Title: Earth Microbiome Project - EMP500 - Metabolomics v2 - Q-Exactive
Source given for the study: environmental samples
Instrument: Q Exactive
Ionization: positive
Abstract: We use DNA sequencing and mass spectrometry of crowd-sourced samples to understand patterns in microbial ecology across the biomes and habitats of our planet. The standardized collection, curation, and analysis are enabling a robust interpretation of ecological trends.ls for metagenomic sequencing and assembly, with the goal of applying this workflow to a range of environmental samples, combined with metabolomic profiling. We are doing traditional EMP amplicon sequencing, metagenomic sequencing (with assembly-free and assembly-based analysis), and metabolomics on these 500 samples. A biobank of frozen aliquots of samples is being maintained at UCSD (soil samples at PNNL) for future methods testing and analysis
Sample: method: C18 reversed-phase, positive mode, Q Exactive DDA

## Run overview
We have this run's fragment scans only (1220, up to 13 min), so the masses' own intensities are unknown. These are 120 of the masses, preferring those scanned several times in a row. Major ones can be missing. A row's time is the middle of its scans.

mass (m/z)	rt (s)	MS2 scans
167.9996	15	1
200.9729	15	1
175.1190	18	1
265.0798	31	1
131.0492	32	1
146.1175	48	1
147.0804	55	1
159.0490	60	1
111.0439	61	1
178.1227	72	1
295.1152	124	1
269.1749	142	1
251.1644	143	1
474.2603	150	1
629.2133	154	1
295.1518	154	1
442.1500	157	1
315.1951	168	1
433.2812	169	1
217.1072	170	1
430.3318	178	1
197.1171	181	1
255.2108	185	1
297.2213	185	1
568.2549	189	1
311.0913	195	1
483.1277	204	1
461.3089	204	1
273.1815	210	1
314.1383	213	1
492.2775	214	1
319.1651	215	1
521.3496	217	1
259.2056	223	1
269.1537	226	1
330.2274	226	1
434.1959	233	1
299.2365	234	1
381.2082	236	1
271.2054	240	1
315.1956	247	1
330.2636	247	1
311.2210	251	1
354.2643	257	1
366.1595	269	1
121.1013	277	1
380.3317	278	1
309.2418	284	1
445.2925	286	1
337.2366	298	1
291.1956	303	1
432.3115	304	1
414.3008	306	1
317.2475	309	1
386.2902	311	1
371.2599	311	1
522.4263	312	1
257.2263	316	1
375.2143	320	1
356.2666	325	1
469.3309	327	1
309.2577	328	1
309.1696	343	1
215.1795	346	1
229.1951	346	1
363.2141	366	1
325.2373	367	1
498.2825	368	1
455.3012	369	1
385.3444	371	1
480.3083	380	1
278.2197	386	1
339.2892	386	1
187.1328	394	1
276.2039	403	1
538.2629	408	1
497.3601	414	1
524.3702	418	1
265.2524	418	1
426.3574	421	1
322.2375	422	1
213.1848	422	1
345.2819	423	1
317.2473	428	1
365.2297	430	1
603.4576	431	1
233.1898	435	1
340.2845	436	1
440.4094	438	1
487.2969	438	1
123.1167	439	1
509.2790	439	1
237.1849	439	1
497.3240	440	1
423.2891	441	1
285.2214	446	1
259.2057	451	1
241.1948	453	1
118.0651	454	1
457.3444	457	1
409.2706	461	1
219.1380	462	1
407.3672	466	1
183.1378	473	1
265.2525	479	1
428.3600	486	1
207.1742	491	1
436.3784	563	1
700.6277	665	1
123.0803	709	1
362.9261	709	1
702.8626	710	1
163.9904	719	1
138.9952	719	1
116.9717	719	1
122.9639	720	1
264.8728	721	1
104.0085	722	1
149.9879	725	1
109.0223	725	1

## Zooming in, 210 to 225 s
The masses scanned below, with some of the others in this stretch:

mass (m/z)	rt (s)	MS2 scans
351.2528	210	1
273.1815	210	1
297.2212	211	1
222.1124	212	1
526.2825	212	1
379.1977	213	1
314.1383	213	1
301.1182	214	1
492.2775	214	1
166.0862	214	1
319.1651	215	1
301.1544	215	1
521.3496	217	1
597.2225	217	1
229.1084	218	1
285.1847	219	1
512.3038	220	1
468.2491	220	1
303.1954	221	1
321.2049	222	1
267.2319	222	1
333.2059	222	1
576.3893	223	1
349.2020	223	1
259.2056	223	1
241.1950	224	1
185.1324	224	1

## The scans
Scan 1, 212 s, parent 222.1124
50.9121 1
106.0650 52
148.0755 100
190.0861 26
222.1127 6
C12H16NO3+; most likely C12H15NO3 as [M+H]+. No structure assigned.
Fragment ions:
m/z 106.0650 C7H8N+ loss of C5H8O3
m/z 148.0755 C9H10NO+ loss of C3H6O2
m/z 190.0861 C11H12NO2+ loss of CH4O
m/z 222.1127 C12H16NO3+ precursor

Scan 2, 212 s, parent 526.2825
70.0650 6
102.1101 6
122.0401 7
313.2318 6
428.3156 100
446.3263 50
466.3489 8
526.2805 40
Tentative composition C27H44NO7S+.
Fragment ions:
m/z 70.0650 C4H8N+
m/z 428.3156 C27H42NO3+ loss of H2O4S
m/z 446.3263 C27H44NO4+ loss of SO3
m/z 526.2805 C27H44NO7S+ precursor

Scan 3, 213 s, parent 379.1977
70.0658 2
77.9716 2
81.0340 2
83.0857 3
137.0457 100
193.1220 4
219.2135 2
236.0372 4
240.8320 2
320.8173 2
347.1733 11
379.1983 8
By mass alone: 137.0457 C5H5N4O+. Formula candidates: C18H27N4O5+ 0.11.

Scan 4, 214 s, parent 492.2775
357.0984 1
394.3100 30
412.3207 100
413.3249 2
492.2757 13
Ion formula C27H42NO5S+; adduct and structure open.
Fragment ions:
m/z 394.3100 C27H40NO+ loss of H2O4S
m/z 412.3207 C27H42NO2+ loss of SO3
m/z 492.2757 C27H42NO5S+ precursor

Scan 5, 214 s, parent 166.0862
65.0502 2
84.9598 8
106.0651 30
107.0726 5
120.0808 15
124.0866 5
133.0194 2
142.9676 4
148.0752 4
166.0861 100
C9H12NO2+; most likely C9H11NO2 as [M+H]+. No structure assigned.
Candidates for C9H11NO2 [M+H]+, with the chance of each:
3-(4-Aminophenyl)propionic acid, Nc1ccc(CCC(=O)O)cc1 0.42
3-(3-aminophenyl)propanoic acid, Nc1cccc(CCC(=O)O)c1 0.03
other 0.55
Fragment ions:
m/z 106.0651 C7H8N+ loss of C2H4O2
m/z 107.0726 C7H9N+•
m/z 120.0808 C8H10N+ loss of CH2O2
m/z 148.0752 C9H10NO+ loss of H2O
m/z 166.0861 C9H12NO2+ precursor

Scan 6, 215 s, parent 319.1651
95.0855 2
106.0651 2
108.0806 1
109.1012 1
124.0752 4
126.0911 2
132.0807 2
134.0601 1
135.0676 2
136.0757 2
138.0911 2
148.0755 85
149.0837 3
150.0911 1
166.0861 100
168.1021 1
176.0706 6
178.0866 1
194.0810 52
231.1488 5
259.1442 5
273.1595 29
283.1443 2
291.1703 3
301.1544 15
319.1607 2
C17H23N2O4+; most likely C17H22N2O4 as [M+H]+. No structure assigned.
Fragment ions:
m/z 124.0752 C7H10NO+ loss of C10H13NO3
m/z 148.0755 C9H10NO+ loss of C8H13NO3
m/z 166.0861 C9H12NO2+ loss of C8H11NO2
m/z 176.0706 C10H10NO2+ loss of C7H13NO2
m/z 194.0810 C10H12NO3+ loss of C7H11NO
m/z 231.1488 C14H19N2O+ loss of C3H4O3
m/z 259.1442 C15H19N2O2+ loss of C2H4O2
m/z 273.1595 C16H21N2O2+ loss of CH2O2
m/z 301.1544 C17H21N2O3+ loss of H2O

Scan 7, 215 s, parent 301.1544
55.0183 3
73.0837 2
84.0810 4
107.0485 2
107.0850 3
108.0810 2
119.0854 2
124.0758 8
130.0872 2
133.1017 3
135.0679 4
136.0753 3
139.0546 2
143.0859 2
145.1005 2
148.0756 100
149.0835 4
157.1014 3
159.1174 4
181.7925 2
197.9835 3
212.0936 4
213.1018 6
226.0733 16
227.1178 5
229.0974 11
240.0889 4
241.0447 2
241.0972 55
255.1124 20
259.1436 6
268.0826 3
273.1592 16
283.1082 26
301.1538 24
Tentative composition C17H21N2O3+.
Fragment ions:
m/z 124.0758 C7H10NO+ loss of C10H11NO2
m/z 148.0756 C9H10NO+ loss of C8H11NO2
m/z 213.1018 C13H13N2O+ loss of C4H8O2
m/z 226.0733 C13H10N2O2+•
m/z 227.1178 C14H15N2O+ loss of C3H6O2
m/z 229.0974 C13H13N2O2+ loss of C4H8O
m/z 241.0972 C14H13N2O2+ loss of C3H8O
m/z 255.1124 C15H15N2O2+ loss of C2H6O
m/z 259.1436 C15H19N2O2+ loss of C2H2O
m/z 273.1592 C16H21N2O2+ loss of CO
m/z 301.1538 C17H21N2O3+ precursor

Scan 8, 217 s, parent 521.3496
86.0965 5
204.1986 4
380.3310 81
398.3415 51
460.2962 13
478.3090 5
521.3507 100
Losses from the precursor: C2H8NO4P to 380.3310. By mass alone: 86.0965 C5H12N+.

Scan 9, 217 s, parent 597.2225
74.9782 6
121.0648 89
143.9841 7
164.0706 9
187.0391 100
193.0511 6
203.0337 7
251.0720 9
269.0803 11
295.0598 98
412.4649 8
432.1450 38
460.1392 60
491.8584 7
Tentatively Cannabisin B, O=C(NCCc1ccc(O)cc1)C1=Cc2cc(O)c(O)cc2C(c2ccc(O)c(O)c2)C1C(=O)NCCc1ccc(O)cc1 (C34H32N2O8, [M+H]+).
Candidates for C34H32N2O8 [M+H]+, with the chance of each:
Cannabisin B, O=C(NCCc1ccc(O)cc1)C1=Cc2cc(O)c(O)cc2C(c2ccc(O)c(O)c2)C1C(=O)NCCc1ccc(O)cc1 0.52
O=C(C=C1c2ccc(O)c(O)c2C(c2ccc(O)c(O)c2)C1C(=O)NCCc1ccc(O)cc1)NCCc1ccc(O)cc1 0.05
O=C(C=C1c2cc(O)c(O)cc2C(c2ccc(O)c(O)c2)C1C(=O)NCCc1ccc(O)cc1)NCCc1ccc(O)cc1 0.04
O=C(NCCc1ccc(O)cc1)C1C(=Cc2ccc(O)c(O)c2)C(=O)N(CCc2ccc(O)cc2)C1c1ccc(O)c(O)c1 0.03
other 0.36
Fragment ions:
m/z 121.0648 C8H9O+
m/z 164.0706 C9H10NO2+
m/z 187.0391 C11H7O3+
m/z 203.0337 C11H7O4+
m/z 269.0803 C16H13O4+
m/z 295.0598 C17H11O5+
m/z 432.1450 C25H22NO6+ loss of C9H11NO2
m/z 460.1392 C26H22NO7+ loss of C8H11NO

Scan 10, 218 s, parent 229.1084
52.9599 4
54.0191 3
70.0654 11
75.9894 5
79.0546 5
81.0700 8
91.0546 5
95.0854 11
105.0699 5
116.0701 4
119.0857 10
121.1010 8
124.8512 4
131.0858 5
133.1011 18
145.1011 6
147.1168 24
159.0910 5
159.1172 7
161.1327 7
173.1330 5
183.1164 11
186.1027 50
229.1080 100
Tentative composition C12H13N4O+. This scan alone may not settle the call.
Candidates for C12H12N4O [M+H]+, with the chance of each:
CC1(C)CC2(C)OC(=N)C1(C#N)C2(C#N)C#N 0.25
other 0.75
Fragment ions:
m/z 70.0654 C4H8N+ loss of C8H5N3O
m/z 79.0546 C6H7+ loss of C6H6N4O
m/z 81.0700 C6H9+ loss of C6H4N4O
m/z 91.0546 C7H7+ loss of C5H6N4O
m/z 105.0699 C8H9+ loss of C4H4N4O
m/z 119.0857 C9H11+ loss of C3H2N4O
m/z 131.0858 C10H11+ loss of C2H2N4O
m/z 159.0910 C10H11N2+ loss of C2H2N2O
m/z 186.1027 C11H12N3+ loss of HNCO
m/z 229.1080 C12H13N4O+ precursor

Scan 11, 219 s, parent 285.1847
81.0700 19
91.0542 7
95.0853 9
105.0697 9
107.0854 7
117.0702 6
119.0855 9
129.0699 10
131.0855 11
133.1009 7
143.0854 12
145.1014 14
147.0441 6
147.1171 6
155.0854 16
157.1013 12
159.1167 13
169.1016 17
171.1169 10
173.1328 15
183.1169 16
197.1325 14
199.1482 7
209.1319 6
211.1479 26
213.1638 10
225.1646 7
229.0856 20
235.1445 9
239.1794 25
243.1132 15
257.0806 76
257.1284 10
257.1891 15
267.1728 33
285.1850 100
Ion formula C19H25O2+; adduct and structure open.
Fragment ions:
m/z 81.0700 C6H9+
m/z 91.0542 C7H7+ loss of C12H18O2
m/z 95.0853 C7H11+ loss of C12H14O2
m/z 105.0697 C8H9+ loss of C11H16O2
m/z 107.0854 C8H11+ loss of C11H14O2
m/z 117.0702 C9H9+ loss of C10H16O2
m/z 119.0855 C9H11+ loss of C10H14O2
m/z 129.0699 C10H9+ loss of C9H16O2
m/z 131.0855 C10H11+ loss of C9H14O2
m/z 143.0854 C11H11+ loss of C8H14O2
m/z 145.1014 C11H13+ loss of C8H12O2
m/z 147.0441 C9H7O2+ loss of C10H18
m/z 155.0854 C12H11+ loss of C7H14O2
m/z 157.1013 C12H13+ loss of C7H12O2
m/z 159.1167 C12H15+ loss of C7H10O2
m/z 169.1016 C13H13+ loss of C6H12O2
m/z 171.1169 C13H15+ loss of C6H10O2
m/z 173.1328 C13H17+ loss of C6H8O2
m/z 183.1169 C14H15+ loss of C5H10O2
m/z 197.1325 C15H17+ loss of C4H8O2
m/z 199.1482 C15H19+ loss of C4H6O2
m/z 209.1319 C16H17+ loss of C3H8O2
m/z 211.1479 C16H19+ loss of C3H6O2
m/z 213.1638 C16H21+ loss of C3H4O2
m/z 225.1646 C17H21+ loss of C2H4O2
m/z 239.1794 C18H23+ loss of CH2O2
m/z 257.1891 C18H25O+ loss of CO
m/z 285.1850 C19H25O2+ precursor

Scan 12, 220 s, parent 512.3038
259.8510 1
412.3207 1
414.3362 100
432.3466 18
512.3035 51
Ion formula C27H46NO6S+; adduct and structure open. Class: Steroids and steroid derivatives.
Fragment ions:
m/z 414.3362 C27H44NO2+ loss of H2O4S
m/z 432.3466 C27H46NO3+ loss of SO3
m/z 512.3035 C27H46NO6S+ precursor

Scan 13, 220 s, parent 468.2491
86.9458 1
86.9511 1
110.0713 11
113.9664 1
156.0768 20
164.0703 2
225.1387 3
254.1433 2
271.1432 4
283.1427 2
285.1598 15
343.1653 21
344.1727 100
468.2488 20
Tentative composition C26H34N3O5+. This ion alone may not settle the call.
Fragment ions:
m/z 110.0713 C5H8N3+
m/z 156.0768 C6H10N3O2+
m/z 271.1432 C16H19N2O2+ loss of C10H15NO3
m/z 285.1598 C17H21N2O2+ loss of C9H13NO3
m/z 343.1653 C19H23N2O4+ loss of C7H11NO
m/z 344.1727 C19H24N2O4+•
m/z 468.2488 C26H34N3O5+ precursor

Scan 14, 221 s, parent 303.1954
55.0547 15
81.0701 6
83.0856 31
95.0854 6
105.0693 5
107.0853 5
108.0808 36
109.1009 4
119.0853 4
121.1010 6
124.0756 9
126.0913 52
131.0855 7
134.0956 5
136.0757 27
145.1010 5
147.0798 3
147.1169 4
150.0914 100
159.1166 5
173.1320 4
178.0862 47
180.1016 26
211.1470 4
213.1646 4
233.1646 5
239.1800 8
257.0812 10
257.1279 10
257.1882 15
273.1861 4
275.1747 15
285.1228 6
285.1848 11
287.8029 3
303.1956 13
Tentative composition C19H27O3+. This scan alone may not settle the call. Much of the strong signal is not assigned to this ion.

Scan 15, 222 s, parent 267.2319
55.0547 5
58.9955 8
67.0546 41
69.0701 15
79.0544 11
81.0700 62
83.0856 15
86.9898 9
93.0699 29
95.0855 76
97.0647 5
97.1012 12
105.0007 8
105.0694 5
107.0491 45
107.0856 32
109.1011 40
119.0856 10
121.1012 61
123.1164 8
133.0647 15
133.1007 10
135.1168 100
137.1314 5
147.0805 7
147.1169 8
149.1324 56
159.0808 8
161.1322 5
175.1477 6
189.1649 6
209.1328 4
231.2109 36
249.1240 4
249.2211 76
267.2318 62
Ion formula C17H31O2+; adduct and structure open.
Fragment ions:
m/z 55.0547 C4H7+
m/z 67.0546 C5H7+
m/z 69.0701 C5H9+ loss of C12H22O2
m/z 79.0544 C6H7+ loss of C11H24O2
m/z 81.0700 C6H9+ loss of C11H22O2
m/z 83.0856 C6H11+ loss of C11H20O2
m/z 93.0699 C7H9+ loss of C10H22O2
m/z 95.0855 C7H11+ loss of C10H20O2
m/z 97.0647 C6H9O+ loss of C11H22O
m/z 97.1012 C7H13+ loss of C10H18O2
m/z 105.0694 C8H9+
m/z 107.0491 C7H7O+
m/z 107.0856 C8H11+ loss of C9H20O2
m/z 109.1011 C8H13+ loss of C9H18O2
m/z 119.0856 C9H11+
m/z 123.1164 C9H15+ loss of C8H16O2
m/z 149.1324 C11H17+ loss of C6H14O2
m/z 231.2109 C17H27+ loss of 2 H2O
m/z 249.2211 C17H29O+ loss of H2O
m/z 267.2318 C17H31O2+ precursor

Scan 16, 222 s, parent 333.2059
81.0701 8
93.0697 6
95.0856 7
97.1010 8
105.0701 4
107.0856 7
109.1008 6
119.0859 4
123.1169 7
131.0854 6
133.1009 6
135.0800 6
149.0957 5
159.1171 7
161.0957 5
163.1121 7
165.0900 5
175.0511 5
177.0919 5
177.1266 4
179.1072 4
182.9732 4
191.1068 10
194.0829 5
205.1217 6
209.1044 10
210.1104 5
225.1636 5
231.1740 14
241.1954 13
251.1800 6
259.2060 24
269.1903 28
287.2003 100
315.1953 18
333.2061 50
C20H29O4+; most likely C20H28O4 as [M+H]+. No structure assigned.
Candidates for C20H28O4 [M+H]+, with the chance of each:
pinusolidic acid, C=C1CCC2C(C)(C(=O)O)CCCC2(C)C1CCC1=CCOC1=O 0.11
Gibberellin A12, C=C1CC23CC1CCC2C1(C)CCCC(C)(C(=O)O)C1C3C(=O)O 0.07
CC1CCC2C3(C)CCCC2(OC3=O)C1(C)CCC1=CC(=O)OC1 0.03
other 0.79
Fragment ions:
m/z 81.0701 C6H9+
m/z 93.0697 C7H9+
m/z 95.0856 C7H11+
m/z 97.1010 C7H13+
m/z 105.0701 C8H9+
m/z 107.0856 C8H11+
m/z 109.1008 C8H13+
m/z 119.0859 C9H11+
m/z 123.1169 C9H15+
m/z 131.0854 C10H11+
m/z 135.0800 C9H11O+ loss of C11H18O3
m/z 149.0957 C10H13O+ loss of C10H16O3
m/z 159.1171 C12H15+ loss of C8H14O4
m/z 161.0957 C11H13O+ loss of C9H16O3
m/z 163.1121 C11H15O+ loss of C9H14O3
m/z 165.0900 C10H13O2+ loss of C10H16O2
m/z 177.0919 C11H13O2+ loss of C9H16O2
m/z 177.1266 C12H17O+ loss of C8H12O3
m/z 179.1072 C11H15O2+ loss of C9H14O2
m/z 191.1068 C12H15O2+ loss of C8H14O2
m/z 205.1217 C13H17O2+ loss of C7H12O2
m/z 225.1636 C17H21+ loss of C3H8O4
m/z 231.1740 C16H23O+ loss of C4H6O3
m/z 241.1954 C18H25+ loss of C2H4O4
m/z 251.1800 C19H23+
m/z 259.2060 C18H27O+ loss of C2H2O3
m/z 269.1903 C19H25O+ loss of CH2O2 + H2O
m/z 287.2003 C19H27O2+ loss of CH2O2
m/z 315.1953 C20H27O3+ loss of H2O
m/z 333.2061 C20H29O4+ precursor

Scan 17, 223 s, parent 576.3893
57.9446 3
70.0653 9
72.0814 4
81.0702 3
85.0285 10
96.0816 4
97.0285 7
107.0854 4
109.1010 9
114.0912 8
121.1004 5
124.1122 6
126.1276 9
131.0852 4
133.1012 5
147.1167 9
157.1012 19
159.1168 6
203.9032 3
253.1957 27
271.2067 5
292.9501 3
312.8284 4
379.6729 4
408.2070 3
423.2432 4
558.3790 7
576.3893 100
Ion formula C33H54NO7+; adduct and structure open. Class: Steroids and steroid derivatives.
Fragment ions:
m/z 70.0653 C4H8N+
m/z 72.0814 C4H10N+
m/z 81.0702 C6H9+
m/z 85.0285 C4H5O2+
m/z 96.0816 C6H10N+
m/z 97.0285 C5H5O2+
m/z 107.0854 C8H11+
m/z 109.1010 C8H13+
m/z 114.0912 C6H12NO+
m/z 124.1122 C8H14N+
m/z 126.1276 C8H16N+
m/z 131.0852 C10H11+
m/z 157.1012 C12H13+
m/z 159.1168 C12H15+
m/z 253.1957 C19H25+
m/z 558.3790 C33H52NO6+ loss of H2O
m/z 576.3893 C33H54NO7+ precursor

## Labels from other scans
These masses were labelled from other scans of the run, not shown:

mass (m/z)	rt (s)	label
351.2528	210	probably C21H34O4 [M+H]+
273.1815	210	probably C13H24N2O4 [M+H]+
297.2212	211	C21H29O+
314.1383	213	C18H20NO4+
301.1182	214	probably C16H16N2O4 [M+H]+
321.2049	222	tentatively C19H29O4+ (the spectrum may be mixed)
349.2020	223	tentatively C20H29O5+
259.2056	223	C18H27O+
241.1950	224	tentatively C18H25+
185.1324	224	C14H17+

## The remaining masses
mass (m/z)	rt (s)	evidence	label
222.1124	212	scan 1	probably C12H15NO3 [M+H]+
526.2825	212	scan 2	tentatively C27H44NO7S+
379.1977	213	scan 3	no label
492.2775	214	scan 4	C27H42NO5S+
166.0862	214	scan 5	probably C9H11NO2 [M+H]+
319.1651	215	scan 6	probably C17H22N2O4 [M+H]+
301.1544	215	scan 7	tentatively C17H21N2O3+
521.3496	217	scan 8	no label
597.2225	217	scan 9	tentatively Cannabisin B, C34H32N2O8 [M+H]+
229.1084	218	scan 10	tentatively C12H13N4O+
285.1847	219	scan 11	C19H25O2+
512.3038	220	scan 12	C27H46NO6S+
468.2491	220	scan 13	tentatively C26H34N3O5+
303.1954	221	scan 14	tentatively C19H27O3+ (the spectrum may be mixed)
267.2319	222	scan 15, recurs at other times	C17H31O2+ (perhaps background, or a peak's tail)
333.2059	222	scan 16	probably C20H28O4 [M+H]+
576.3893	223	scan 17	C33H54NO7+